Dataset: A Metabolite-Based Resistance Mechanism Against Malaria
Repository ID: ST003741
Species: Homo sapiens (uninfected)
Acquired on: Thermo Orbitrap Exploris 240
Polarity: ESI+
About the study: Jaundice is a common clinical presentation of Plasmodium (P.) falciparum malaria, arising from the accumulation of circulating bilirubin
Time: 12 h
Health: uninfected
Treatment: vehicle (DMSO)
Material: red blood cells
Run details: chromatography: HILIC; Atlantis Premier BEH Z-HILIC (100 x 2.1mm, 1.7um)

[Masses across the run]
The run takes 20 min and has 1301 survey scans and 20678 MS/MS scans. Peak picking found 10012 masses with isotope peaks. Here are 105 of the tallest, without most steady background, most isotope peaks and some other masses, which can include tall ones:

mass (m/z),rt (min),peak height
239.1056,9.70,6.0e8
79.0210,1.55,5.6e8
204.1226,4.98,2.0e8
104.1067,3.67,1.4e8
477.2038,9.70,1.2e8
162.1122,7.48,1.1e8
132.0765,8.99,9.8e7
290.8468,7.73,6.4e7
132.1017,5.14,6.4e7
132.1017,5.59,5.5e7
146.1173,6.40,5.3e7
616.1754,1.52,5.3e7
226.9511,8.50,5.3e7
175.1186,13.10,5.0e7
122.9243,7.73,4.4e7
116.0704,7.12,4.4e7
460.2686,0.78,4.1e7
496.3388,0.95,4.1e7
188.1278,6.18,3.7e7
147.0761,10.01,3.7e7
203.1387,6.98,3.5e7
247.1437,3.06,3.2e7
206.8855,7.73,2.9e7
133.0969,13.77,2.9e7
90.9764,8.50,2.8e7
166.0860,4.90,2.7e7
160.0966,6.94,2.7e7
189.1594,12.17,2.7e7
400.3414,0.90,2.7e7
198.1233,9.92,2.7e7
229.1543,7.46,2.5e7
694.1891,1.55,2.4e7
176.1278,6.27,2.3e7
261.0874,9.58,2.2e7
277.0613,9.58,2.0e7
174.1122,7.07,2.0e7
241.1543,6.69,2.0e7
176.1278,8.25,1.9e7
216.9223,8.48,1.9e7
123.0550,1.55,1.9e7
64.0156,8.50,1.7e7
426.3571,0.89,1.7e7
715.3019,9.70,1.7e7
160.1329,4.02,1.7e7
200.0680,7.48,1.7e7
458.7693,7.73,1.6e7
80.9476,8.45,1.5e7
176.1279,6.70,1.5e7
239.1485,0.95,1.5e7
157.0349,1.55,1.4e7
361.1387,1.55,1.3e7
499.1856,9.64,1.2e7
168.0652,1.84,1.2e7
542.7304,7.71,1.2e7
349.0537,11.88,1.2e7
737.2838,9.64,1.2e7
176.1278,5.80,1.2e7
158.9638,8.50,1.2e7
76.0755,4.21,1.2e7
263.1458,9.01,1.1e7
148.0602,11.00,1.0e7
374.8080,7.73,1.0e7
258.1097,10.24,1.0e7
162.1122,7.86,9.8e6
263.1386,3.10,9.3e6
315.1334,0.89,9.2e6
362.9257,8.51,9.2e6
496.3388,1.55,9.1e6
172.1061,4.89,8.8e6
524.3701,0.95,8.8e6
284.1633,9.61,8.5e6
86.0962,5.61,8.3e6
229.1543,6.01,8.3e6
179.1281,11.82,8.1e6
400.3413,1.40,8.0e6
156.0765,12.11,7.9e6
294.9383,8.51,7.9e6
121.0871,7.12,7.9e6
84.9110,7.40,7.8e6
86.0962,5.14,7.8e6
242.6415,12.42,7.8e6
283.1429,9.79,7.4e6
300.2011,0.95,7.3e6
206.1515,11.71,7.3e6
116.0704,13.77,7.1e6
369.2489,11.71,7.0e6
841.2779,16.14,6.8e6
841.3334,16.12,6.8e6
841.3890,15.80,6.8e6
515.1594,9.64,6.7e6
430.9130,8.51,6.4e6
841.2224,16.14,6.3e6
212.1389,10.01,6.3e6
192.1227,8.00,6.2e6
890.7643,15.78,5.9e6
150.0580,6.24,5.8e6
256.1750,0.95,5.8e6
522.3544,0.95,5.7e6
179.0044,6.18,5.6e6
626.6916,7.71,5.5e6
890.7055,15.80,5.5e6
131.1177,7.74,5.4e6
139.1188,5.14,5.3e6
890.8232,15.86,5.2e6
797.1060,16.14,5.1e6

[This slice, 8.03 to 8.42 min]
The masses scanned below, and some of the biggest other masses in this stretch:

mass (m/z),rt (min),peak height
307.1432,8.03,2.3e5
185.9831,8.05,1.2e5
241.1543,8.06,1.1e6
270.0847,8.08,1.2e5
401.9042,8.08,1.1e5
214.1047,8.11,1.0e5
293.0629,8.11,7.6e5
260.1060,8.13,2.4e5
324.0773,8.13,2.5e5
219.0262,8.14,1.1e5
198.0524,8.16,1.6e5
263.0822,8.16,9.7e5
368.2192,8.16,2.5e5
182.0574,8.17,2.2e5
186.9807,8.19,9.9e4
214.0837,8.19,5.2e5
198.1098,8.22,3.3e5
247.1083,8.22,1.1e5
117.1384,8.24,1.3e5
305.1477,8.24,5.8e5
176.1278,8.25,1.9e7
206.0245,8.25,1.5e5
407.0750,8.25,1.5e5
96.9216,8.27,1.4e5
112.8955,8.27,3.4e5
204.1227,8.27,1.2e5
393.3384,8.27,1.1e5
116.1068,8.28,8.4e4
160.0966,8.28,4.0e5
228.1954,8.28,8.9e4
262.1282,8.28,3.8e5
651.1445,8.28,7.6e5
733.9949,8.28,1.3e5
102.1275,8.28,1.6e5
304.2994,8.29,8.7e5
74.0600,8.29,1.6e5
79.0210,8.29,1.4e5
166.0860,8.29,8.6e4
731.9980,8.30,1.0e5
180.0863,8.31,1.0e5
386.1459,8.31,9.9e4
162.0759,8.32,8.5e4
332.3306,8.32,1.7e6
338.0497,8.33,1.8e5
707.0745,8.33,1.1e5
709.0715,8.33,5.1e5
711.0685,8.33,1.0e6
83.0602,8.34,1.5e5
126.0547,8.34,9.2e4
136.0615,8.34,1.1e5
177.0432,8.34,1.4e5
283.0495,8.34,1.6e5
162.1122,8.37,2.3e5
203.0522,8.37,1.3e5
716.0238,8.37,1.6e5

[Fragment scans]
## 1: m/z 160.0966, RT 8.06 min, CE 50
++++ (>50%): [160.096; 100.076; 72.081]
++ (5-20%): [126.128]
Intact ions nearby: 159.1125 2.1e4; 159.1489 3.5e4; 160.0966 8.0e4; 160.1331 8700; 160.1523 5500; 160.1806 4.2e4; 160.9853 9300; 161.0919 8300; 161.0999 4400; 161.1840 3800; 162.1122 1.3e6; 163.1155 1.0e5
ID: Ion C7H14NO3+, likely [M+H]+ of C7H13NO3; structure open.
Fragment ions: 72.081 = C4H10N+; 100.076 = C5H10NO+; 160.096 = C7H14NO3+ precursor

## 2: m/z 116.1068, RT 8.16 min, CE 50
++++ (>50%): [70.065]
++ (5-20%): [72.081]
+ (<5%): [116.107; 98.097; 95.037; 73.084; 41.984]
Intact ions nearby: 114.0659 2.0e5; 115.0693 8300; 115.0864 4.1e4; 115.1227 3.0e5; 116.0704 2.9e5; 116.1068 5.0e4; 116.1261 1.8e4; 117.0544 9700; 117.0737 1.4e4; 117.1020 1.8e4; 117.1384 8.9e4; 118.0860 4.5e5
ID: The ion is C6H14NO+.
Fragment ions: 70.065 = C4H8N+; 72.081 = C4H10N+; 116.107 = C6H14NO+ precursor

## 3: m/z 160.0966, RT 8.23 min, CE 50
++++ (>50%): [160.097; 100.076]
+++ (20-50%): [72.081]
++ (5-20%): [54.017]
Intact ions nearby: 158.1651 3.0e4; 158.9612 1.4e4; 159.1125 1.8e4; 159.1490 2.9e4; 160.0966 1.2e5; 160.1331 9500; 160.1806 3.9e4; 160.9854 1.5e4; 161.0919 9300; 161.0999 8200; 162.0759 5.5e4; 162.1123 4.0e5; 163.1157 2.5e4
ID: The ion is C7H14NO3+.
Fragment ions: 72.081 = C4H10N+; 100.076 = C5H10NO+; 160.097 = C7H14NO3+ precursor

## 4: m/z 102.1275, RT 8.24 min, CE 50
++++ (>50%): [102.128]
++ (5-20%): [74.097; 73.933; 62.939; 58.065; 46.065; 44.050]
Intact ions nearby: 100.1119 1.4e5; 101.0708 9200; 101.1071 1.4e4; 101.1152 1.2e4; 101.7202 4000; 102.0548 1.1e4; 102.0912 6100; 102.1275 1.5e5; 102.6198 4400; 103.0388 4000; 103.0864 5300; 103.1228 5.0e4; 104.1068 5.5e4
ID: The ion is C6H16N+. Likely class: Organonitrogen compounds.
Fragment ions: 44.050 = C2H6N+; 46.065 = C2H8N+; 58.065 = C3H8N+; 74.097 = C4H12N+; 102.128 = C6H16N+ precursor

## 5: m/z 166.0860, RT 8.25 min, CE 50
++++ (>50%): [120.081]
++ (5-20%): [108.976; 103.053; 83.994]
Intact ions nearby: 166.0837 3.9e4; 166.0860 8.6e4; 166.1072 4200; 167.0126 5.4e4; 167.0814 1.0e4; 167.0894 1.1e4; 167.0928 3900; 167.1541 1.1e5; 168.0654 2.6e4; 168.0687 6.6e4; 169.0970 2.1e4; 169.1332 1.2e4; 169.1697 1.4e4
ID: Ion C9H12NO2+, likely [M+H]+ of C9H11NO2; structure open.
Chance of each structure for C9H11NO2 [M+H]+: 0.37 Phenylalanine, NC(Cc1ccccc1)C(=O)O; 0.63 not listed
Fragment ions: 120.081 = C8H10N+

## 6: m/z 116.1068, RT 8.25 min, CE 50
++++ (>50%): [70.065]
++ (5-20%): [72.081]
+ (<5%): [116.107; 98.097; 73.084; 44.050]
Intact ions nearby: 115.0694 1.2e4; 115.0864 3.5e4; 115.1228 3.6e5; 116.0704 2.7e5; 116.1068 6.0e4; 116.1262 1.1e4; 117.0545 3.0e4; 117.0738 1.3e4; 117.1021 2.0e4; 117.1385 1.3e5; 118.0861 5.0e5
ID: The ion is C6H14NO+.
Fragment ions: 70.065 = C4H8N+; 72.081 = C4H10N+; 116.107 = C6H14NO+ precursor

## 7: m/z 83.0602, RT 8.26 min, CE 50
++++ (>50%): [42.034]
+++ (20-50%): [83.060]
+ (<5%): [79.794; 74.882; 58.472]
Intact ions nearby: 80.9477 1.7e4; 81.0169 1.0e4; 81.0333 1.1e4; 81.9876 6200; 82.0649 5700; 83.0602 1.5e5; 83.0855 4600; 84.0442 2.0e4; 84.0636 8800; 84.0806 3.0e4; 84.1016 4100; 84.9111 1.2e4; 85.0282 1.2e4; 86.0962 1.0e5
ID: The ion is C4H7N2+. A better scan would help confirm this.
Fragment ions: 42.034 = C2H4N+; 83.060 = C4H7N2+ precursor

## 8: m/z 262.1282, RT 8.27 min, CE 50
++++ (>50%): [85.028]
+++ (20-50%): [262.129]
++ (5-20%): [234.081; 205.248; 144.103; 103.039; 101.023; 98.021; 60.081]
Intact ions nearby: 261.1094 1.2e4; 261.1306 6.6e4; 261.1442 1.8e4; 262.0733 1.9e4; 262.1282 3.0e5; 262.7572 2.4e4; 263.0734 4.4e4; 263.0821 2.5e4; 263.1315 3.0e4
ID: Lipid CAR 4:1;O2 (C11H19NO6, [M+H]+), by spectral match. The places of the oxygens and of any double bond are not determined. (acylcarnitine).
Fragment ions: 60.081 = C3H10N+; 85.028 = C4H5O2+; 101.023 = C4H5O3+; 103.039 = C4H7O3+; 262.129 = C11H20NO6+ precursor

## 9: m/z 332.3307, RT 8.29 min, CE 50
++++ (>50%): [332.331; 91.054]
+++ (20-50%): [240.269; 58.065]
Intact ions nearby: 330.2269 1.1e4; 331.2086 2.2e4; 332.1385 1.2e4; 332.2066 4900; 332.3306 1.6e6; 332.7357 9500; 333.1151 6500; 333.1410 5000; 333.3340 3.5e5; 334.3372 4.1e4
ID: The ion is C23H42N+. Likely class: Benzene and substituted derivatives.
Fragment ions: 58.065 = C3H8N+; 91.054 = C7H7+; 240.269 = C16H34N+; 332.331 = C23H42N+ precursor

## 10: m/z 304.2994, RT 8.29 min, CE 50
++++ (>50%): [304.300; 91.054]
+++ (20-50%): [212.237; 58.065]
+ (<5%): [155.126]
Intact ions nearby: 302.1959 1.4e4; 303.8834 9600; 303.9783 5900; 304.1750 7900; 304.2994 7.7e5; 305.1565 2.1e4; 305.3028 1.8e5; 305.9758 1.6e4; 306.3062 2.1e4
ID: The ion is C21H38N+. Likely class: Benzene and substituted derivatives.
Fragment ions: 58.065 = C3H8N+; 91.054 = C7H7+; 212.237 = C14H30N+; 304.300 = C21H38N+ precursor

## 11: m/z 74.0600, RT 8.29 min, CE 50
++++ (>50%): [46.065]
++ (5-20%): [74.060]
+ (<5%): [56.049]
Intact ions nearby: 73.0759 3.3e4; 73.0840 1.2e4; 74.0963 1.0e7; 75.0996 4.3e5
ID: Tentatively Dimethylformamide, CN(C)C=O (C3H7NO, [M+H]+). The spectrum may be mixed.
Chance of each structure for C3H7NO [M+H]+: 0.53 Dimethylformamide, CN(C)C=O; 0.13 N-Methylacetamide, CNC(C)=O; 0.04 Aminoacetone, CC(=O)CN; 0.03 Propanamide, CCC(N)=O; 0.27 not listed
Fragment ions: 46.065 = C2H8N+; 56.049 = C3H6N+; 74.060 = C3H8NO+ precursor

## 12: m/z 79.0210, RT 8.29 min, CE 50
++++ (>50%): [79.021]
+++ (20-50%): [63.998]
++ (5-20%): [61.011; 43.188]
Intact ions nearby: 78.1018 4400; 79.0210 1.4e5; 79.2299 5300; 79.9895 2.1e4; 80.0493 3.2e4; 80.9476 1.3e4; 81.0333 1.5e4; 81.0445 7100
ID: [M+H]+ of C2H6OS: Dimethyl sulfoxide, C[S+](C)[O-].
Chance of each structure for C2H6OS [M+H]+: 0.90 Dimethyl sulfoxide, C[S+](C)[O-]; 0.10 not listed
Fragment ions: 61.011 = C2H5S+; 79.021 = C2H7OS+ precursor

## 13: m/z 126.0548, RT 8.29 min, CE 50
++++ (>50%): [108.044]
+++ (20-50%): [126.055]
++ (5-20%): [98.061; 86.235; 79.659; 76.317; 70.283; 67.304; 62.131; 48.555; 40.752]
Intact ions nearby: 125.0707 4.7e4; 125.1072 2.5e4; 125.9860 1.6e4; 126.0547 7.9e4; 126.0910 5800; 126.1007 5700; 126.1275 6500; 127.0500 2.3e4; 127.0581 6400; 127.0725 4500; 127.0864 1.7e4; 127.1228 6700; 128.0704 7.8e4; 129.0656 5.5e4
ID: The ion is C6H8NO2+.
Fragment ions: 98.061 = C5H8NO+; 108.044 = C6H6NO+; 126.055 = C6H8NO2+ precursor

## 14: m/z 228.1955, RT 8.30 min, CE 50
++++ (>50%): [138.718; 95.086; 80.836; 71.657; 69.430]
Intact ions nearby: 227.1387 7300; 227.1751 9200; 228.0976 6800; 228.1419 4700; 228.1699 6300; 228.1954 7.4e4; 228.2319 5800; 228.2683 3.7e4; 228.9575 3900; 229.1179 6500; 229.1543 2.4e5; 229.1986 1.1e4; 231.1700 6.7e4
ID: The ion is C13H26NO2+. A better scan would help confirm this. Some main peaks are unassigned, so the spectrum may be mixed.

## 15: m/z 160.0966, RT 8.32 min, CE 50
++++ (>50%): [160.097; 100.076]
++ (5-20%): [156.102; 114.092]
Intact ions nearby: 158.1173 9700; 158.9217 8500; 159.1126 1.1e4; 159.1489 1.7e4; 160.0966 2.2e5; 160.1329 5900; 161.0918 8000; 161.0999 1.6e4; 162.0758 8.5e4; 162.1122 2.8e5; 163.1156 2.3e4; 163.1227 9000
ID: Ion C7H14NO3+, likely [M+H]+ of C7H13NO3; structure open.
Chance of each structure for C7H13NO3 [M+H]+: 0.30 C2:0 N-Acyl 5-aminovaleric acid, CC(=O)NCCCCC(=O)O; 0.70 not listed
Fragment ions: 100.076 = C5H10NO+; 114.092 = C6H12NO+; 160.097 = C7H14NO3+ precursor

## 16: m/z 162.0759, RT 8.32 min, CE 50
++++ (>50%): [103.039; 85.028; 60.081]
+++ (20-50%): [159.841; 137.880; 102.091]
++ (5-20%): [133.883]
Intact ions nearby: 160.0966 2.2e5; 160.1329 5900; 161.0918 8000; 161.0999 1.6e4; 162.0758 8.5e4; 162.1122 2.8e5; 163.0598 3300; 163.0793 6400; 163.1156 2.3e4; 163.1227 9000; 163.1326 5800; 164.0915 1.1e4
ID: The ion is C6H12NO4+.
Chance of each structure for C6H11NO4 [M+H]+: 0.05 3-aminoadipic acid, NC(CCC(=O)O)CC(=O)O; 0.04 Aminoadipate, NC(CCCC(=O)O)C(=O)O; 0.04 6-amino-4-hydroxy-6-oxohexanoic acid, NC(=O)CC(O)CCC(=O)O; 0.87 not listed
Fragment ions: 60.081 = C3H10N+; 85.028 = C4H5O2+; 103.039 = C4H7O3+

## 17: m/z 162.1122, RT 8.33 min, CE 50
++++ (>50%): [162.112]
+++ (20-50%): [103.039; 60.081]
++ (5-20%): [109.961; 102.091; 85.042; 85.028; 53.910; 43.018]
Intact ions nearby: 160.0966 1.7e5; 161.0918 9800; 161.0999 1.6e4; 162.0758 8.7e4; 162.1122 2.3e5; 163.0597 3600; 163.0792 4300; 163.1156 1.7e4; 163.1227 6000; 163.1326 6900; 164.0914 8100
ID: The ion is C7H16NO3+. Likely class: Organonitrogen compounds.
Fragment ions: 43.018 = C2H3O+; 60.081 = C3H10N+; 85.028 = C4H5O2+; 102.091 = C5H12NO+; 103.039 = C4H7O3+; 162.112 = C7H16NO3+ precursor

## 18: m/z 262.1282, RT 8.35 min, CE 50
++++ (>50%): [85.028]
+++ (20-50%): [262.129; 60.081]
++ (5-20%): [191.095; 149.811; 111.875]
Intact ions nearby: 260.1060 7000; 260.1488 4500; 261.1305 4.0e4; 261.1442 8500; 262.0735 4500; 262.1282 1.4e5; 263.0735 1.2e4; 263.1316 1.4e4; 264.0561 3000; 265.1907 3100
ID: CAR 4:1;O2, C11H19NO6, [M+H]+; acylcarnitine by its class-specific fragments.
Fragment ions: 60.081 = C3H10N+; 85.028 = C4H5O2+; 262.129 = C11H20NO6+ precursor

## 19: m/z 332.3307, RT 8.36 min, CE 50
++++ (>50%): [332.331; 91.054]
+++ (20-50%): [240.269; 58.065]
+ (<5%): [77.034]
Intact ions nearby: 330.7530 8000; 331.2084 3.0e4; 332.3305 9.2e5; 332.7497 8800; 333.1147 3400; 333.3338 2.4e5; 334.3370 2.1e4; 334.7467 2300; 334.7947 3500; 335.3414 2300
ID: The ion is C23H42N+. Likely class: Benzene and substituted derivatives.
Fragment ions: 58.065 = C3H8N+; 91.054 = C7H7+; 240.269 = C16H34N+; 332.331 = C23H42N+ precursor

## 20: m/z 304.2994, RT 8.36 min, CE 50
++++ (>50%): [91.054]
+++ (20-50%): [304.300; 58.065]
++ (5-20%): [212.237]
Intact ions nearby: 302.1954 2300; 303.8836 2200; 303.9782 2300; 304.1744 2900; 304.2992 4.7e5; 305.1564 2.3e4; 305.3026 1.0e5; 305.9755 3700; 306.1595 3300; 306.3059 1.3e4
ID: Benzododecinium, CCCCCCCCCCCC[N+](C)(C)Cc1ccccc1 or a close isomer (C21H38N, [M]+). Likely class: Benzene and substituted derivatives.
Fragment ions: 58.065 = C3H8N+; 91.054 = C7H7+; 212.237 = C14H30N+; 304.300 = C21H38N+ precursor

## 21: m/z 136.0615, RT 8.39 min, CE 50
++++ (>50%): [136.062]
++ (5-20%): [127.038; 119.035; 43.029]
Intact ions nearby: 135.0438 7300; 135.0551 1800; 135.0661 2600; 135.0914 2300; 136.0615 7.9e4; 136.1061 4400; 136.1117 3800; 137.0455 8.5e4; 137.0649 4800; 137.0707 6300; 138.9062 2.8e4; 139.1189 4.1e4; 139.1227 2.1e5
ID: The ion is C5H6N5+.
Fragment ions: 119.035 = C5H3N4+; 136.062 = C5H6N5+ precursor

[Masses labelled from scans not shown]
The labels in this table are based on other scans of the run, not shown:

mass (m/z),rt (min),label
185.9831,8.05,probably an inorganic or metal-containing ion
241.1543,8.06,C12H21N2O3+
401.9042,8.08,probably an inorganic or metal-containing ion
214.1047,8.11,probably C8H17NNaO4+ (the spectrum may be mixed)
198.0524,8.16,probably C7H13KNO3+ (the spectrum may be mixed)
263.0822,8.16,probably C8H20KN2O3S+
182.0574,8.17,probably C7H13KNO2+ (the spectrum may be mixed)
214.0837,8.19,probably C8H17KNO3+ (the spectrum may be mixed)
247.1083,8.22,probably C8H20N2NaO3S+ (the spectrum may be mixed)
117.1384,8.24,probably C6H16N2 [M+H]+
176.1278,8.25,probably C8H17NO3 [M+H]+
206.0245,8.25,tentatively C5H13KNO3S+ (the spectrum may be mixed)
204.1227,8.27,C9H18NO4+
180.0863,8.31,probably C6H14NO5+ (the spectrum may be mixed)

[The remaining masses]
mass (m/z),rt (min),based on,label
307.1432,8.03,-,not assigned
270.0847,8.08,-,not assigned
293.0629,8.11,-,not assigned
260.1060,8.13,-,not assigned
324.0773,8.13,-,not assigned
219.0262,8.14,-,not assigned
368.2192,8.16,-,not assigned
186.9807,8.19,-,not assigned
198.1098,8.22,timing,probably [M+Na]+ of the molecule that gives 176.1278 (C8H17NO3)
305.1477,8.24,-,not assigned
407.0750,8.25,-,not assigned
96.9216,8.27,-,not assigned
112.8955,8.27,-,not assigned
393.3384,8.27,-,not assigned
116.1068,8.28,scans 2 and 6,C6H14NO+
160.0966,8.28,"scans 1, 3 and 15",probably C7H13NO3 [M+H]+
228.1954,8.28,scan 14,probably C13H26NO2+ (the spectrum may be mixed)
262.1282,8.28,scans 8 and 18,"putatively CAR 4:1;O2, C11H19NO6 [M+H]+"
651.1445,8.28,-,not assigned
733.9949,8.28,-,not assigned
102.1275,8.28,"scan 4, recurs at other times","C6H16N+ (perhaps background, or a peak's tail)"
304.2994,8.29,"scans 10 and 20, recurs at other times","Benzododecinium or an isomer, C21H38N [M]+, usually a lab contaminant (perhaps background, or a peak's tail)"
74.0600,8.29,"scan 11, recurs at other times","tentatively Dimethylformamide, C3H7NO [M+H]+ (the spectrum may be mixed), usually a lab contaminant (perhaps background, or a peak's tail)"
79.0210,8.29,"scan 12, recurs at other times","Dimethyl sulfoxide, C2H6OS [M+H]+, usually a lab contaminant (perhaps background, or a peak's tail)"
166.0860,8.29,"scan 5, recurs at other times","probably C9H11NO2 [M+H]+ (perhaps background, or a peak's tail)"
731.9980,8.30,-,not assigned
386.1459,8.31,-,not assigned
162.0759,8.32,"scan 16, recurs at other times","C6H12NO4+ (perhaps background, or a peak's tail)"
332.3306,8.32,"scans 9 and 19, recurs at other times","C23H42N+ (perhaps background, or a peak's tail)"
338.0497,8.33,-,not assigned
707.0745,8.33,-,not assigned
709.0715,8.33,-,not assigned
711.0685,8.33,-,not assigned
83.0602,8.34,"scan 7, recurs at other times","probably C4H7N2+ (perhaps background, or a peak's tail)"
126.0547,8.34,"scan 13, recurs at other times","C6H8NO2+ (perhaps background, or a peak's tail)"
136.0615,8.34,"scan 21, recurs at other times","C5H6N5+ (perhaps background, or a peak's tail)"
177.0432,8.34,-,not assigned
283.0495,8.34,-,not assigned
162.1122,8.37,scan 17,C7H16NO3+
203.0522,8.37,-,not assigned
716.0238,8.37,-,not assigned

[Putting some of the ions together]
- At 8.25 min, 2 masses probably come from one molecule, C8H17NO3: 176.1278 [M+H]+ and 198.1098 [M+Na]+.